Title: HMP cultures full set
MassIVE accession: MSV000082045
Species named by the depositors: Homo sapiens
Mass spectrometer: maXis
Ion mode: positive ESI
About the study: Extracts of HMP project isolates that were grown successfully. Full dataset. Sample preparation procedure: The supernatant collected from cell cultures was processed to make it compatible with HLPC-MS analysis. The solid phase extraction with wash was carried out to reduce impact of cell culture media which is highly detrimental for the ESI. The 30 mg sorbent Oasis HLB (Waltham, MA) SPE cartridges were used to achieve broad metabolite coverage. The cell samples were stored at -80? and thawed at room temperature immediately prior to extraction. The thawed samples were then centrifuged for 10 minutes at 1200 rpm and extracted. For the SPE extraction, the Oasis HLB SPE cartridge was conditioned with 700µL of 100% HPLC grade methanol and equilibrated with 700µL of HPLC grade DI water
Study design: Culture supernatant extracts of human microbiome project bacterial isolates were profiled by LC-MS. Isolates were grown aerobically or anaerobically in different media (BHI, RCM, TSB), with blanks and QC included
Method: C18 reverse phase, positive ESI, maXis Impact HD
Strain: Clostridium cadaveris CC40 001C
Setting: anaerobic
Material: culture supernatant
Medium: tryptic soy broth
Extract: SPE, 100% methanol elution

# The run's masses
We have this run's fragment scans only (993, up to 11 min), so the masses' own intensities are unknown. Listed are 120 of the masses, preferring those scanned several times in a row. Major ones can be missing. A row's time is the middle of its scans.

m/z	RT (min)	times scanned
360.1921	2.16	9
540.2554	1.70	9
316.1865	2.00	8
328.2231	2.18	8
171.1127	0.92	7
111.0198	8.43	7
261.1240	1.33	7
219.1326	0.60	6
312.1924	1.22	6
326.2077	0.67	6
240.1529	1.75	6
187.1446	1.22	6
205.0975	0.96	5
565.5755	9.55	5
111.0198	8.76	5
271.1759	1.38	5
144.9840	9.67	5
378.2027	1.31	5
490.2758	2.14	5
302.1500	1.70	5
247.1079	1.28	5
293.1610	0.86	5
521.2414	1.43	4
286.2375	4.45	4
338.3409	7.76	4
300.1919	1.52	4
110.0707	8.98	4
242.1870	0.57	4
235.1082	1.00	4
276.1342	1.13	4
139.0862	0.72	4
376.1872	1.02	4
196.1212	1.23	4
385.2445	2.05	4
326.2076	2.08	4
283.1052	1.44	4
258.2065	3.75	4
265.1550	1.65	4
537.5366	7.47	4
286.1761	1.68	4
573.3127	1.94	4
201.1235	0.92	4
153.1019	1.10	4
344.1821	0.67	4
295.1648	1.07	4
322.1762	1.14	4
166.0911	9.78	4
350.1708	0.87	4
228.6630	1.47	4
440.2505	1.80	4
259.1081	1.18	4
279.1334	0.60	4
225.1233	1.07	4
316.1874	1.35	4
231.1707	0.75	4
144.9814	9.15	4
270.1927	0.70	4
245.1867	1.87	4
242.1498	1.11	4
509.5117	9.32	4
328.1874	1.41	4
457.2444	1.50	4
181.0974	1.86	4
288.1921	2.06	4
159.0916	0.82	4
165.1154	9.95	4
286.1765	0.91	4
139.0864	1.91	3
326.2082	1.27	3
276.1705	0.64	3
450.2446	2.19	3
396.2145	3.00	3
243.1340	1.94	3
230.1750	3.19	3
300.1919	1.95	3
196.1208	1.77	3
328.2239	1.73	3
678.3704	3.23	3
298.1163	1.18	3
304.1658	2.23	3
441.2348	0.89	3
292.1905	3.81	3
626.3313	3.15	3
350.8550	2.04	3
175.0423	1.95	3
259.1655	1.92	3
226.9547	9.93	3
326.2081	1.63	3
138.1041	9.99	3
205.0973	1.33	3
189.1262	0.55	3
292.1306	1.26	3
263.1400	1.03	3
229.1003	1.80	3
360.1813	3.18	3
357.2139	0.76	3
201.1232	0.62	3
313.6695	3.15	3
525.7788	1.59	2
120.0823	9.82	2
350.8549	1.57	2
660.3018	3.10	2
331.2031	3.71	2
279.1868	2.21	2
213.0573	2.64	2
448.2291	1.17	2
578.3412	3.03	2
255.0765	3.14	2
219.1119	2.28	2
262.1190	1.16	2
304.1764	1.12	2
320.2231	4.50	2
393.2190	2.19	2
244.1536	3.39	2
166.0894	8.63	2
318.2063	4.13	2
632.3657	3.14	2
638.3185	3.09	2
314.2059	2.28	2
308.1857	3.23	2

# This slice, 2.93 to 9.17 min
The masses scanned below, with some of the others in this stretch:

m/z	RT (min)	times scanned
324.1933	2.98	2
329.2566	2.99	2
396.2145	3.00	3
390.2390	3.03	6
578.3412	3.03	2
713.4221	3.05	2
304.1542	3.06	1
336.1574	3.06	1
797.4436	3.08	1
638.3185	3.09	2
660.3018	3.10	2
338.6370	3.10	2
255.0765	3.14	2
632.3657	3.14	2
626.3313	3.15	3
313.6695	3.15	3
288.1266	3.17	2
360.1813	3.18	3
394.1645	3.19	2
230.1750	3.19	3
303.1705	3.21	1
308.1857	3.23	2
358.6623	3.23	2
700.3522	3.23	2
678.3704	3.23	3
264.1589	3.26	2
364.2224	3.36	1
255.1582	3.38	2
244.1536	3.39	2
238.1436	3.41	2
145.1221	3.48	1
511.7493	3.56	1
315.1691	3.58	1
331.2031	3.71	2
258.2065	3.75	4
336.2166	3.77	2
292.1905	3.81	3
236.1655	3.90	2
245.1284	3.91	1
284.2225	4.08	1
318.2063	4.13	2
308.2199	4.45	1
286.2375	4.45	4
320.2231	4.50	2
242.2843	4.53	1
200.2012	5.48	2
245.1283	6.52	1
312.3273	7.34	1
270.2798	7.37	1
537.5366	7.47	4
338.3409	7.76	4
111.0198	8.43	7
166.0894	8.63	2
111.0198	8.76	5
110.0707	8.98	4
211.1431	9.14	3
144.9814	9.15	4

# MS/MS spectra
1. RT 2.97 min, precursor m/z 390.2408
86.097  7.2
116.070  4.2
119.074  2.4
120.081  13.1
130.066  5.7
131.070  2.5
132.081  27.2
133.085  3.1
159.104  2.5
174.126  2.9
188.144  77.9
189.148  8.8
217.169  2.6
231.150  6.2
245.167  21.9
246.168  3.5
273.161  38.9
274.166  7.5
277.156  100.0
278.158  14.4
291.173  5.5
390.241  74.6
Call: Tentative composition C21H32N3O4+. Confidence 0.78.
Fragment ions:
- 86.097 C5H12N+
- 116.070 C5H10NO2+
- 120.081 C8H10N+
- 130.066 C9H8N+
- 132.081 C9H10N+
- 188.144 C13H18N+
- 231.150 C14H19N2O+
- 245.167 C15H21N2O+
- 273.161 C16H21N2O2+
- 390.241 C21H32N3O4+ precursor

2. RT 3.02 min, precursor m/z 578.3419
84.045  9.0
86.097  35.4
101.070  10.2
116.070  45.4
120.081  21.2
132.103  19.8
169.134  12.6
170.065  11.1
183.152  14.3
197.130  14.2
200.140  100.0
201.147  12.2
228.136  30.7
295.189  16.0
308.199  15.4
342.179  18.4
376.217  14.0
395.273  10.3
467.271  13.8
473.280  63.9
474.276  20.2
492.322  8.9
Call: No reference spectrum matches. No confident formula. Small ions: 132.103 C6H14NO2+, 120.081 C8H10N+, 116.070 C5H10NO2+, 101.070 C4H9N2O+, 86.097 C5H12N+, 84.045 C4H6NO+.

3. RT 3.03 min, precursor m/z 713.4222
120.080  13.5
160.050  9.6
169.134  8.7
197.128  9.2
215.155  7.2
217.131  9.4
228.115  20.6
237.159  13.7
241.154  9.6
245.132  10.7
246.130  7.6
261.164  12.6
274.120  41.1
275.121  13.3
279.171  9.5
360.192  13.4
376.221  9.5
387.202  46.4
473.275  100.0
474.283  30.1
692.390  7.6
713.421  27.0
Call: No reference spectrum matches. No confident formula. Small ions: 169.134 C9H17N2O+, 120.080 C8H10N+.

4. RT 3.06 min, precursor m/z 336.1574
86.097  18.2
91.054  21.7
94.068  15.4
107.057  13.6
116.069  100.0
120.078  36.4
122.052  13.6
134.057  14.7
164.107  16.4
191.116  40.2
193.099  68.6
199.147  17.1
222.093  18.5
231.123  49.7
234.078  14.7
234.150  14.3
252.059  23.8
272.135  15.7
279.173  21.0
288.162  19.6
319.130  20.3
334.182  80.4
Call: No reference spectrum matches. No confident formula. Mass differences fit NH3 to 319.130. Small ions: 116.069 C5H10NO2+, 91.054 C7H7+, 86.097 C5H12N+.

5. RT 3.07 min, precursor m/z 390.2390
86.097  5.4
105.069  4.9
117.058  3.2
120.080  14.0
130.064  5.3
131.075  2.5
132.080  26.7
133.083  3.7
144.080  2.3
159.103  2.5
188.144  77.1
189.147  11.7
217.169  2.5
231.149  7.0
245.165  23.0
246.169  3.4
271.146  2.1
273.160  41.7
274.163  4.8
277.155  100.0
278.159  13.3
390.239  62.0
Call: Tentative composition C21H32N3O4+. Confidence 0.78.
Fragment ions:
- 86.097 C5H12N+
- 105.069 C8H9+
- 120.080 C8H10N+
- 130.064 C9H8N+
- 132.080 C9H10N+
- 188.144 C13H18N+
- 231.149 C14H19N2O+
- 245.165 C15H21N2O+
- 273.160 C16H21N2O2+
- 277.155 C15H21N2O3+
- 390.239 C21H32N3O4+ precursor

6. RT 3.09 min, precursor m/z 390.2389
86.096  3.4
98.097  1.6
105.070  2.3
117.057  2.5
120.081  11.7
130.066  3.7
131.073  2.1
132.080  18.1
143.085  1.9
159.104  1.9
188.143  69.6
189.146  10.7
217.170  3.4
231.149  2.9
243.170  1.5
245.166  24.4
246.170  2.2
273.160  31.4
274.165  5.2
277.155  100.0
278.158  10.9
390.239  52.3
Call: Tentative composition C21H32N3O4+. Confidence 0.78.
Fragment ions:
- 120.081 C8H10N+
- 132.080 C9H10N+
- 188.143 C13H18N+
- 245.166 C15H21N2O+
- 273.160 C16H21N2O2+
- 277.155 C15H21N2O3+
- 390.239 C21H32N3O4+ precursor

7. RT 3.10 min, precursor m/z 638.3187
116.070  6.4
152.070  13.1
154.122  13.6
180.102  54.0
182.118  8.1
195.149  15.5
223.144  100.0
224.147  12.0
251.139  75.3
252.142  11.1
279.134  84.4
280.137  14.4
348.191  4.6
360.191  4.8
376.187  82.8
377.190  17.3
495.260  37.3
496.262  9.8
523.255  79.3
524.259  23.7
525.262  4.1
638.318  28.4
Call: C33H44N5O8+; most likely C33H43N5O8 as [M+H]+. No structure assigned. Confidence 0.82.
Fragment ions:
- 116.070 C5H10NO2+
- 152.070 C8H10NO2+
- 154.122 C9H16NO+
- 180.102 C10H14NO2+
- 182.118 C10H16NO2+
- 195.149 C11H19N2O+
- 223.144 C12H19N2O2+
- 251.139 C13H19N2O3+
- 279.134 C14H19N2O4+
- 348.191 C18H26N3O4+
- 360.191 C19H26N3O4+
- 523.255 C28H35N4O6+
- 638.318 C33H44N5O8+ precursor

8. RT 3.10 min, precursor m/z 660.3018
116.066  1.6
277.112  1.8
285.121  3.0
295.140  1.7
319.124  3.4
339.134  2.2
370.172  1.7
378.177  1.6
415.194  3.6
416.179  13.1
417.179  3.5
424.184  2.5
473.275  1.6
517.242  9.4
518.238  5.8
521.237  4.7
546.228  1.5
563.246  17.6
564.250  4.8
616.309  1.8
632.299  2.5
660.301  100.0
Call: Elutes with scan 7, and the two masses fit one molecule, C33H43N5O8, as [M+H]+ there and [M+Na]+ here. So this ion is probably C33H43N5NaO8+.
Fragment ions:
- 546.228 C27H33N5NaO6+
- 616.309 C32H43N5NaO6+ (CO2 lost)
- 632.299 C32H43N5NaO7+ (CO lost)
- 660.301 C33H43N5NaO8+ precursor

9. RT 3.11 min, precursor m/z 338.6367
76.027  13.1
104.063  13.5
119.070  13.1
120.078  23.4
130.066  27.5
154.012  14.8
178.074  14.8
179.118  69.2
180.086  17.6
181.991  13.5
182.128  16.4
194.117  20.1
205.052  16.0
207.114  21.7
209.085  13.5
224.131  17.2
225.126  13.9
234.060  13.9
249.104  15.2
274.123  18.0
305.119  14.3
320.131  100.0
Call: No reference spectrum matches. No confident formula. Small ions: 130.066 C9H8N+, 119.070 C5H11O3+.

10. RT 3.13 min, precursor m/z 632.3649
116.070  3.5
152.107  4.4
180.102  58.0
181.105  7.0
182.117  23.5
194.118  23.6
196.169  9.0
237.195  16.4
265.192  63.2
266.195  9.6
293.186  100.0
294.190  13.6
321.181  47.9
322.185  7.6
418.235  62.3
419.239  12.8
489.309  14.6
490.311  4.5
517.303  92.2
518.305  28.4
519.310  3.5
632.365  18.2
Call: C32H50N5O8+; most likely C32H49N5O8 as [M+H]+. No structure assigned. Confidence 0.98.
Fragment ions:
- 152.107 C9H14NO+
- 180.102 C10H14NO2+
- 182.117 C10H16NO2+
- 194.118 C11H16NO2+
- 196.169 C12H22NO+
- 237.195 C14H25N2O+
- 265.192 C15H25N2O2+
- 293.186 C16H25N2O3+
- 418.235 C22H32N3O5+
- 517.303 C27H41N4O6+
- 632.365 C32H50N5O8+ precursor

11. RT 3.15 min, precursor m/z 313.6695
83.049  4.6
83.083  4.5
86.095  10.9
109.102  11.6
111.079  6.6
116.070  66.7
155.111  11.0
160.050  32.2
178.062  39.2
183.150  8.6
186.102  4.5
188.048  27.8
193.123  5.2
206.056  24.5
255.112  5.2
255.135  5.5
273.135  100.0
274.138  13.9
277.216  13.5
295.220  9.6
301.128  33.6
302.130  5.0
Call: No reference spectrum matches. No confident formula. Small ions: 109.102 C8H13+, 86.095 C5H12N+.

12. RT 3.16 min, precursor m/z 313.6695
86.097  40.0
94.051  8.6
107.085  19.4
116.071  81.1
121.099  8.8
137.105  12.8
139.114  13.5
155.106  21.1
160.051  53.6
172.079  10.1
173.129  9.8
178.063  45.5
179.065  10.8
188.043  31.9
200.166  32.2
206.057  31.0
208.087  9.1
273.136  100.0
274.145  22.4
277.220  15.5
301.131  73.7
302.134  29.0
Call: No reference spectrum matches. No confident formula. Small ions: 107.085 C8H11+, 86.097 C5H12N+.

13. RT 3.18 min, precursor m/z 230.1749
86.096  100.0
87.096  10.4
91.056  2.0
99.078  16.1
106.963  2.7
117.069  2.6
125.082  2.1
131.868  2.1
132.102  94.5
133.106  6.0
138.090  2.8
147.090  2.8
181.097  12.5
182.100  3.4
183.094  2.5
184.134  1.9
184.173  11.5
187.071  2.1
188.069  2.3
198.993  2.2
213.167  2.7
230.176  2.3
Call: C12H24NO3+; most likely C12H23NO3 as [M+H]+. No structure assigned. Confidence 0.92. Class: Carboxylic acids and derivatives. This scan alone may not settle the call.
Fragment ions:
- 86.096 C5H12N+
- 132.102 C6H14NO2+ (C6H10O lost)
- 230.176 C12H24NO3+ precursor

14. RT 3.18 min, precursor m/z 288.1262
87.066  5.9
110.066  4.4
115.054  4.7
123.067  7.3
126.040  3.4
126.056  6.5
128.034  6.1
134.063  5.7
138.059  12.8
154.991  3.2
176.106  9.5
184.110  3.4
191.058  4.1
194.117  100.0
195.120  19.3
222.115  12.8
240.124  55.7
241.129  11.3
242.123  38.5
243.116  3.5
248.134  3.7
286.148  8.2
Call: C13H22NO4S+; most likely C13H21NO4S as [M+H]+. No structure assigned. Confidence 0.92. Class: Carboxylic acids and derivatives.
Fragment ions:
- 115.054 C9H7+
- 128.034 C5H6NO3+
- 134.063 C5H12NOS+
- 138.059 C4H12NO2S+
- 176.106 C11H14NO+
- 194.117 C11H16NO2+ (C2H6O2S lost)
- 222.115 C9H20NO3S+ (C4H2O lost)
- 240.124 C12H18NO4+ (CH4S lost)

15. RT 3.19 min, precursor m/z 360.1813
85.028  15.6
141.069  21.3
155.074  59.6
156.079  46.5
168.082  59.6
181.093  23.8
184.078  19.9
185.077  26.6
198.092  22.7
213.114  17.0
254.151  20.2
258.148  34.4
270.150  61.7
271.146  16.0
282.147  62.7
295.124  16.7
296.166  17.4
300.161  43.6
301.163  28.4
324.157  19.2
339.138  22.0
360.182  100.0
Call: Tentative composition C20H26NO5+. Confidence 0.59.
Fragment ions:
- 85.028 C4H5O2+
- 141.069 C11H9+
- 156.079 C11H10N+
- 198.092 C13H12NO+
- 258.148 C16H20NO2+
- 270.150 C17H20NO2+ (C3H6O3 lost)
- 282.147 C18H20NO2+ (C2H6O3 lost)
- 296.166 C19H22NO2+ (CH2O2 + H2O lost)
- 300.161 C18H22NO3+ (C2H4O2 lost)
- 324.157 C20H22NO3+ (2 H2O lost)
- 360.182 C20H26NO5+ precursor

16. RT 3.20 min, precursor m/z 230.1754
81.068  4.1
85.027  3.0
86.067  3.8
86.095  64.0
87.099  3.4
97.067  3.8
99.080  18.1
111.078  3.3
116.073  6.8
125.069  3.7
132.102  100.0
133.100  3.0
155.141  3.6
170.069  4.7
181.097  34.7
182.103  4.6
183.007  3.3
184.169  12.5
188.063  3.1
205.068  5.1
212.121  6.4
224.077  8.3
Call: C12H24NO3+; most likely C12H23NO3 as [M+H]+. No structure assigned. Confidence 0.92. Class: Carboxylic acids and derivatives. This scan alone may not settle the call.
Fragment ions:
- 86.095 C5H12N+
- 99.080 C6H11O+
- 132.102 C6H14NO2+ (C6H10O lost)
- 184.169 C11H22NO+ (CH2O2 lost)

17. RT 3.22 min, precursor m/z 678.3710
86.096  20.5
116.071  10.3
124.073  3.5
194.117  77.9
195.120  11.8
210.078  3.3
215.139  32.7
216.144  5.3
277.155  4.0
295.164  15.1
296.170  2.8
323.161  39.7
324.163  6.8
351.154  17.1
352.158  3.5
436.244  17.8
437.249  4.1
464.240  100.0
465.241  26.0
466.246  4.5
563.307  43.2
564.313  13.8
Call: Tentative composition C33H52N5O10+. Confidence 0.82.
Fragment ions:
- 86.096 C5H12N+
- 116.071 C5H10NO2+
- 194.117 C11H16NO2+
- 215.139 C10H19N2O3+
- 277.155 C15H21N2O3+
- 295.164 C15H23N2O4+
- 351.154 C17H23N2O6+
- 464.240 C23H34N3O7+
- 563.307 C28H43N4O8+

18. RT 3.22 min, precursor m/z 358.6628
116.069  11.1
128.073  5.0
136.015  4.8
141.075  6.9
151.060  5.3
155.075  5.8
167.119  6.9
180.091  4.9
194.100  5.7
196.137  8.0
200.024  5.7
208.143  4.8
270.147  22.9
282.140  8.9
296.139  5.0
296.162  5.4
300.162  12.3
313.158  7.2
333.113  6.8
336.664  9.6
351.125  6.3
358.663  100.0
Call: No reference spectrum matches. No confident formula.

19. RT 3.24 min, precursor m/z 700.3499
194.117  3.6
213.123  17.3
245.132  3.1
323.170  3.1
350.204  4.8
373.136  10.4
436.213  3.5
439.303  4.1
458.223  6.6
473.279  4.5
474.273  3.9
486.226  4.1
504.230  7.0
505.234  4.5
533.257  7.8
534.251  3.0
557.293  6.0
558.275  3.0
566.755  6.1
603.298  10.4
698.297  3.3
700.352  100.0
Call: Tentative composition C33H51N5NaO10+. This ion alone may not settle the call. Confidence 0.79.
Fragment ions:
- 194.117 C11H16NO2+
- 245.132 C19H17+
- 700.352 C33H51N5NaO10+ precursor

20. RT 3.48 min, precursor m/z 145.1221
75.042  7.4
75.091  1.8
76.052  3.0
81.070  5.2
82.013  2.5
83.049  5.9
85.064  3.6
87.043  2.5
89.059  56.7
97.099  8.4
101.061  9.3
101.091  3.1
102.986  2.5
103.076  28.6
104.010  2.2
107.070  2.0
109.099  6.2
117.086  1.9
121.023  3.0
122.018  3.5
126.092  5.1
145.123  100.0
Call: C8H17O2+; most likely C8H16O2 as [M+H]+. No structure assigned. Confidence 0.94. Class: Fatty Acyls.
Fragment ions:
- 81.070 C6H9+
- 83.049 C5H7O+
- 85.064 C5H9O+ (C3H8O lost)
- 87.043 C4H7O2+ (C4H10 lost)
- 101.061 C5H9O2+ (C3H8 lost)
- 103.076 C5H11O2+ (C3H6 lost)
- 145.123 C8H17O2+ precursor
Candidates for C8H16O2 [M+H]+, with the chance of each:
- octanoate, CCCCCCCC(=O)O 0.23
- 6-Methylheptanoic acid, CC(C)CCCCC(=O)O 0.05
- Methyl heptanoate, CCCCCCC(=O)OC 0.04
- other 0.68

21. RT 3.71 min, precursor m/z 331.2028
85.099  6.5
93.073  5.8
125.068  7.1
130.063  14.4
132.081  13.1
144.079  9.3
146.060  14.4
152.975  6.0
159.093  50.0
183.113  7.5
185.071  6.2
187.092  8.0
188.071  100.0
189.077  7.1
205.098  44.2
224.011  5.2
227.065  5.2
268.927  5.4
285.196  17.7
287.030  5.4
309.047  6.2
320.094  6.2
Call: Level 3: C19H26N2O3 | [M+H]+ | Trp-C8:0 or isomer | CCCCCCCC(=O)NC(Cc1c[nH]c2ccccc12)C(=O)O.
Fragment ions:
- 132.081 C9H10N+
- 146.060 C9H8NO+
- 159.093 C10H11N2+
- 188.071 C11H10NO2+
- 205.098 C11H13N2O2+
- 285.196 C18H25N2O+ (CH2O2 lost)

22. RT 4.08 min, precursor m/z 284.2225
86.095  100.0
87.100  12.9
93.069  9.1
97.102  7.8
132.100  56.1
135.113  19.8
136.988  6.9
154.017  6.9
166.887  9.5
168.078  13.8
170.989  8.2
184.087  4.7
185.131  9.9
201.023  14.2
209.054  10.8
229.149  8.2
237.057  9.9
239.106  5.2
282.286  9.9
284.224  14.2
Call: C16H30NO3+; most likely C16H29NO3 as [M+H]+. No structure assigned. Confidence 0.99. Class: Carboxylic acids and derivatives.
Fragment ions:
- 86.095 C5H12N+
- 93.069 C7H9+
- 97.102 C7H13+
- 132.100 C6H14NO2+
- 185.131 C14H17+
- 284.224 C16H30NO3+ precursor

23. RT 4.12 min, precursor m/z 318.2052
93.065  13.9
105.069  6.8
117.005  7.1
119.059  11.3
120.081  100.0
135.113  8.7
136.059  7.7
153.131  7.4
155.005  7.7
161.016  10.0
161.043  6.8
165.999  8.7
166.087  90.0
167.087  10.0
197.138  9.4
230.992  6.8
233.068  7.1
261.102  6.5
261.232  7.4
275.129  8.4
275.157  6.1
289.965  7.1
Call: Ion formula C19H28NO3+; adduct and structure open. Confidence 0.98. Class: Carboxylic acids and derivatives.
Fragment ions:
- 105.069 C8H9+
- 120.081 C8H10N+
- 166.087 C9H12NO2+

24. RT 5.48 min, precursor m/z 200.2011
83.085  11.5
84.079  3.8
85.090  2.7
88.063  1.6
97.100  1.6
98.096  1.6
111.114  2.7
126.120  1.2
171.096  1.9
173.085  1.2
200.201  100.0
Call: C12H26NO+; most likely C12H25NO as [M+H]+. No structure assigned. Confidence 0.95.
Fragment ions:
- 83.085 C6H11+
- 84.079 C5H10N+
- 97.100 C7H13+
- 98.096 C6H12N+
- 200.201 C12H26NO+ precursor

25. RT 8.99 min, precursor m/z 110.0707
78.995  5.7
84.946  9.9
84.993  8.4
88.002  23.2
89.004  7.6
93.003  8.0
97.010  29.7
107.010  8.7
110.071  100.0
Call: Ion formula C5H8N3+; adduct and structure open. This scan alone may not settle the call.

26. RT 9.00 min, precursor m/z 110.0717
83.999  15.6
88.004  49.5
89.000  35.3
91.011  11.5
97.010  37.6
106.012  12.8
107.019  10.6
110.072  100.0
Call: Ion formula C5H8N3+; adduct and structure open. This scan alone may not settle the call.

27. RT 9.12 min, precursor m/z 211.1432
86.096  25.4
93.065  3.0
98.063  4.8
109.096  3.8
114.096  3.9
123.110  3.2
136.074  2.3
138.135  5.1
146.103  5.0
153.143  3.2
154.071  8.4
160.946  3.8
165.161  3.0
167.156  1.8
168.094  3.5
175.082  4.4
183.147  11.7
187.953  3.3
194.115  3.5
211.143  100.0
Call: Ion formula C11H19N2O2+; adduct and structure open.

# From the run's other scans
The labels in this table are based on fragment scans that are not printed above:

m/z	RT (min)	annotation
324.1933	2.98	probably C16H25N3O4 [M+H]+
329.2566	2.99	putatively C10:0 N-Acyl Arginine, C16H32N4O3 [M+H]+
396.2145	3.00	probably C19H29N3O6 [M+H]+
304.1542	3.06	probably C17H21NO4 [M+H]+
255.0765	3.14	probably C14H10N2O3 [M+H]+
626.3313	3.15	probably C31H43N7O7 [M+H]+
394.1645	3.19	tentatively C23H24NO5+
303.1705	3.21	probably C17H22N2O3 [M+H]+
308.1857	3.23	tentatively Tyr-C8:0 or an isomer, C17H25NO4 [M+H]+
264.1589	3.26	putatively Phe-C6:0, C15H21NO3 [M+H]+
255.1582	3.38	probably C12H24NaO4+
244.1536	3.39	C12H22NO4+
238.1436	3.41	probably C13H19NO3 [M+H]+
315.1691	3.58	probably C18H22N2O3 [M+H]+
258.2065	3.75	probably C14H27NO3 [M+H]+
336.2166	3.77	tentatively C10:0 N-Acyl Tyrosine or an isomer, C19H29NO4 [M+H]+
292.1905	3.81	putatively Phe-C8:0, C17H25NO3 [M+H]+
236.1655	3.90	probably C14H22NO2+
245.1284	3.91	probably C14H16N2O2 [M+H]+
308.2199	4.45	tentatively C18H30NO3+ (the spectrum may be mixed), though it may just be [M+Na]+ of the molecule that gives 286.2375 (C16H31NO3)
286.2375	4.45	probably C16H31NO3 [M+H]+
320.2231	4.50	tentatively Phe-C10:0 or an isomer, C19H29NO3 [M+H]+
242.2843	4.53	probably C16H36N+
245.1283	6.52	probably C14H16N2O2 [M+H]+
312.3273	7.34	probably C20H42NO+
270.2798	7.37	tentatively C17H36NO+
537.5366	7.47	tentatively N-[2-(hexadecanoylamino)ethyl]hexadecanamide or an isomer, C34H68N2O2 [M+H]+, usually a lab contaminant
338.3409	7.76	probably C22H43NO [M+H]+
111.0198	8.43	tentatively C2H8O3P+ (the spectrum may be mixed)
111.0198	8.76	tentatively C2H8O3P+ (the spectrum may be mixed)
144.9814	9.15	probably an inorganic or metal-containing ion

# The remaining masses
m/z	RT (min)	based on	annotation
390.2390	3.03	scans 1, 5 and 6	tentatively C21H32N3O4+
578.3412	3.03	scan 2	unlabelled
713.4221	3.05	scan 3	unlabelled
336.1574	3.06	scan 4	unlabelled
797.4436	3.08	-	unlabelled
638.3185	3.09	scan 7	probably C33H43N5O8 [M+H]+
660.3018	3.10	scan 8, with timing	probably [M+Na]+ of the molecule that gives 638.3185 (C33H43N5O8)
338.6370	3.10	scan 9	unlabelled
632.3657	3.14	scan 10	probably C32H49N5O8 [M+H]+
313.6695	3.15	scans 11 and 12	unlabelled
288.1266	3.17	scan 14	probably C13H21NO4S [M+H]+
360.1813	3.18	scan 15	tentatively C20H26NO5+
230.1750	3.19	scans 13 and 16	probably C12H23NO3 [M+H]+
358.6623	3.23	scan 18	unlabelled
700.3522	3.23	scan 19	tentatively C33H51N5NaO10+
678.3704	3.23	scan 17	tentatively C33H52N5O10+
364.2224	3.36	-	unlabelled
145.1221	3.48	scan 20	probably C8H16O2 [M+H]+
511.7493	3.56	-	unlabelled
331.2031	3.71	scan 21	tentatively Trp-C8:0 or an isomer, C19H26N2O3 [M+H]+
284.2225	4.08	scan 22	probably C16H29NO3 [M+H]+
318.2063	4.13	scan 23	C19H28NO3+
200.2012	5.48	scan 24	probably C12H25NO [M+H]+
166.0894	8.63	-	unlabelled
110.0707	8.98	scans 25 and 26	probably C5H8N3+
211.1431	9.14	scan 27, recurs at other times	probably C11H19N2O2+ (perhaps background, or a peak's tail)

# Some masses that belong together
- At 3.09 min, 2 masses probably come from one molecule, C33H43N5O8: 638.3185 [M+H]+ and 660.3018 [M+Na]+.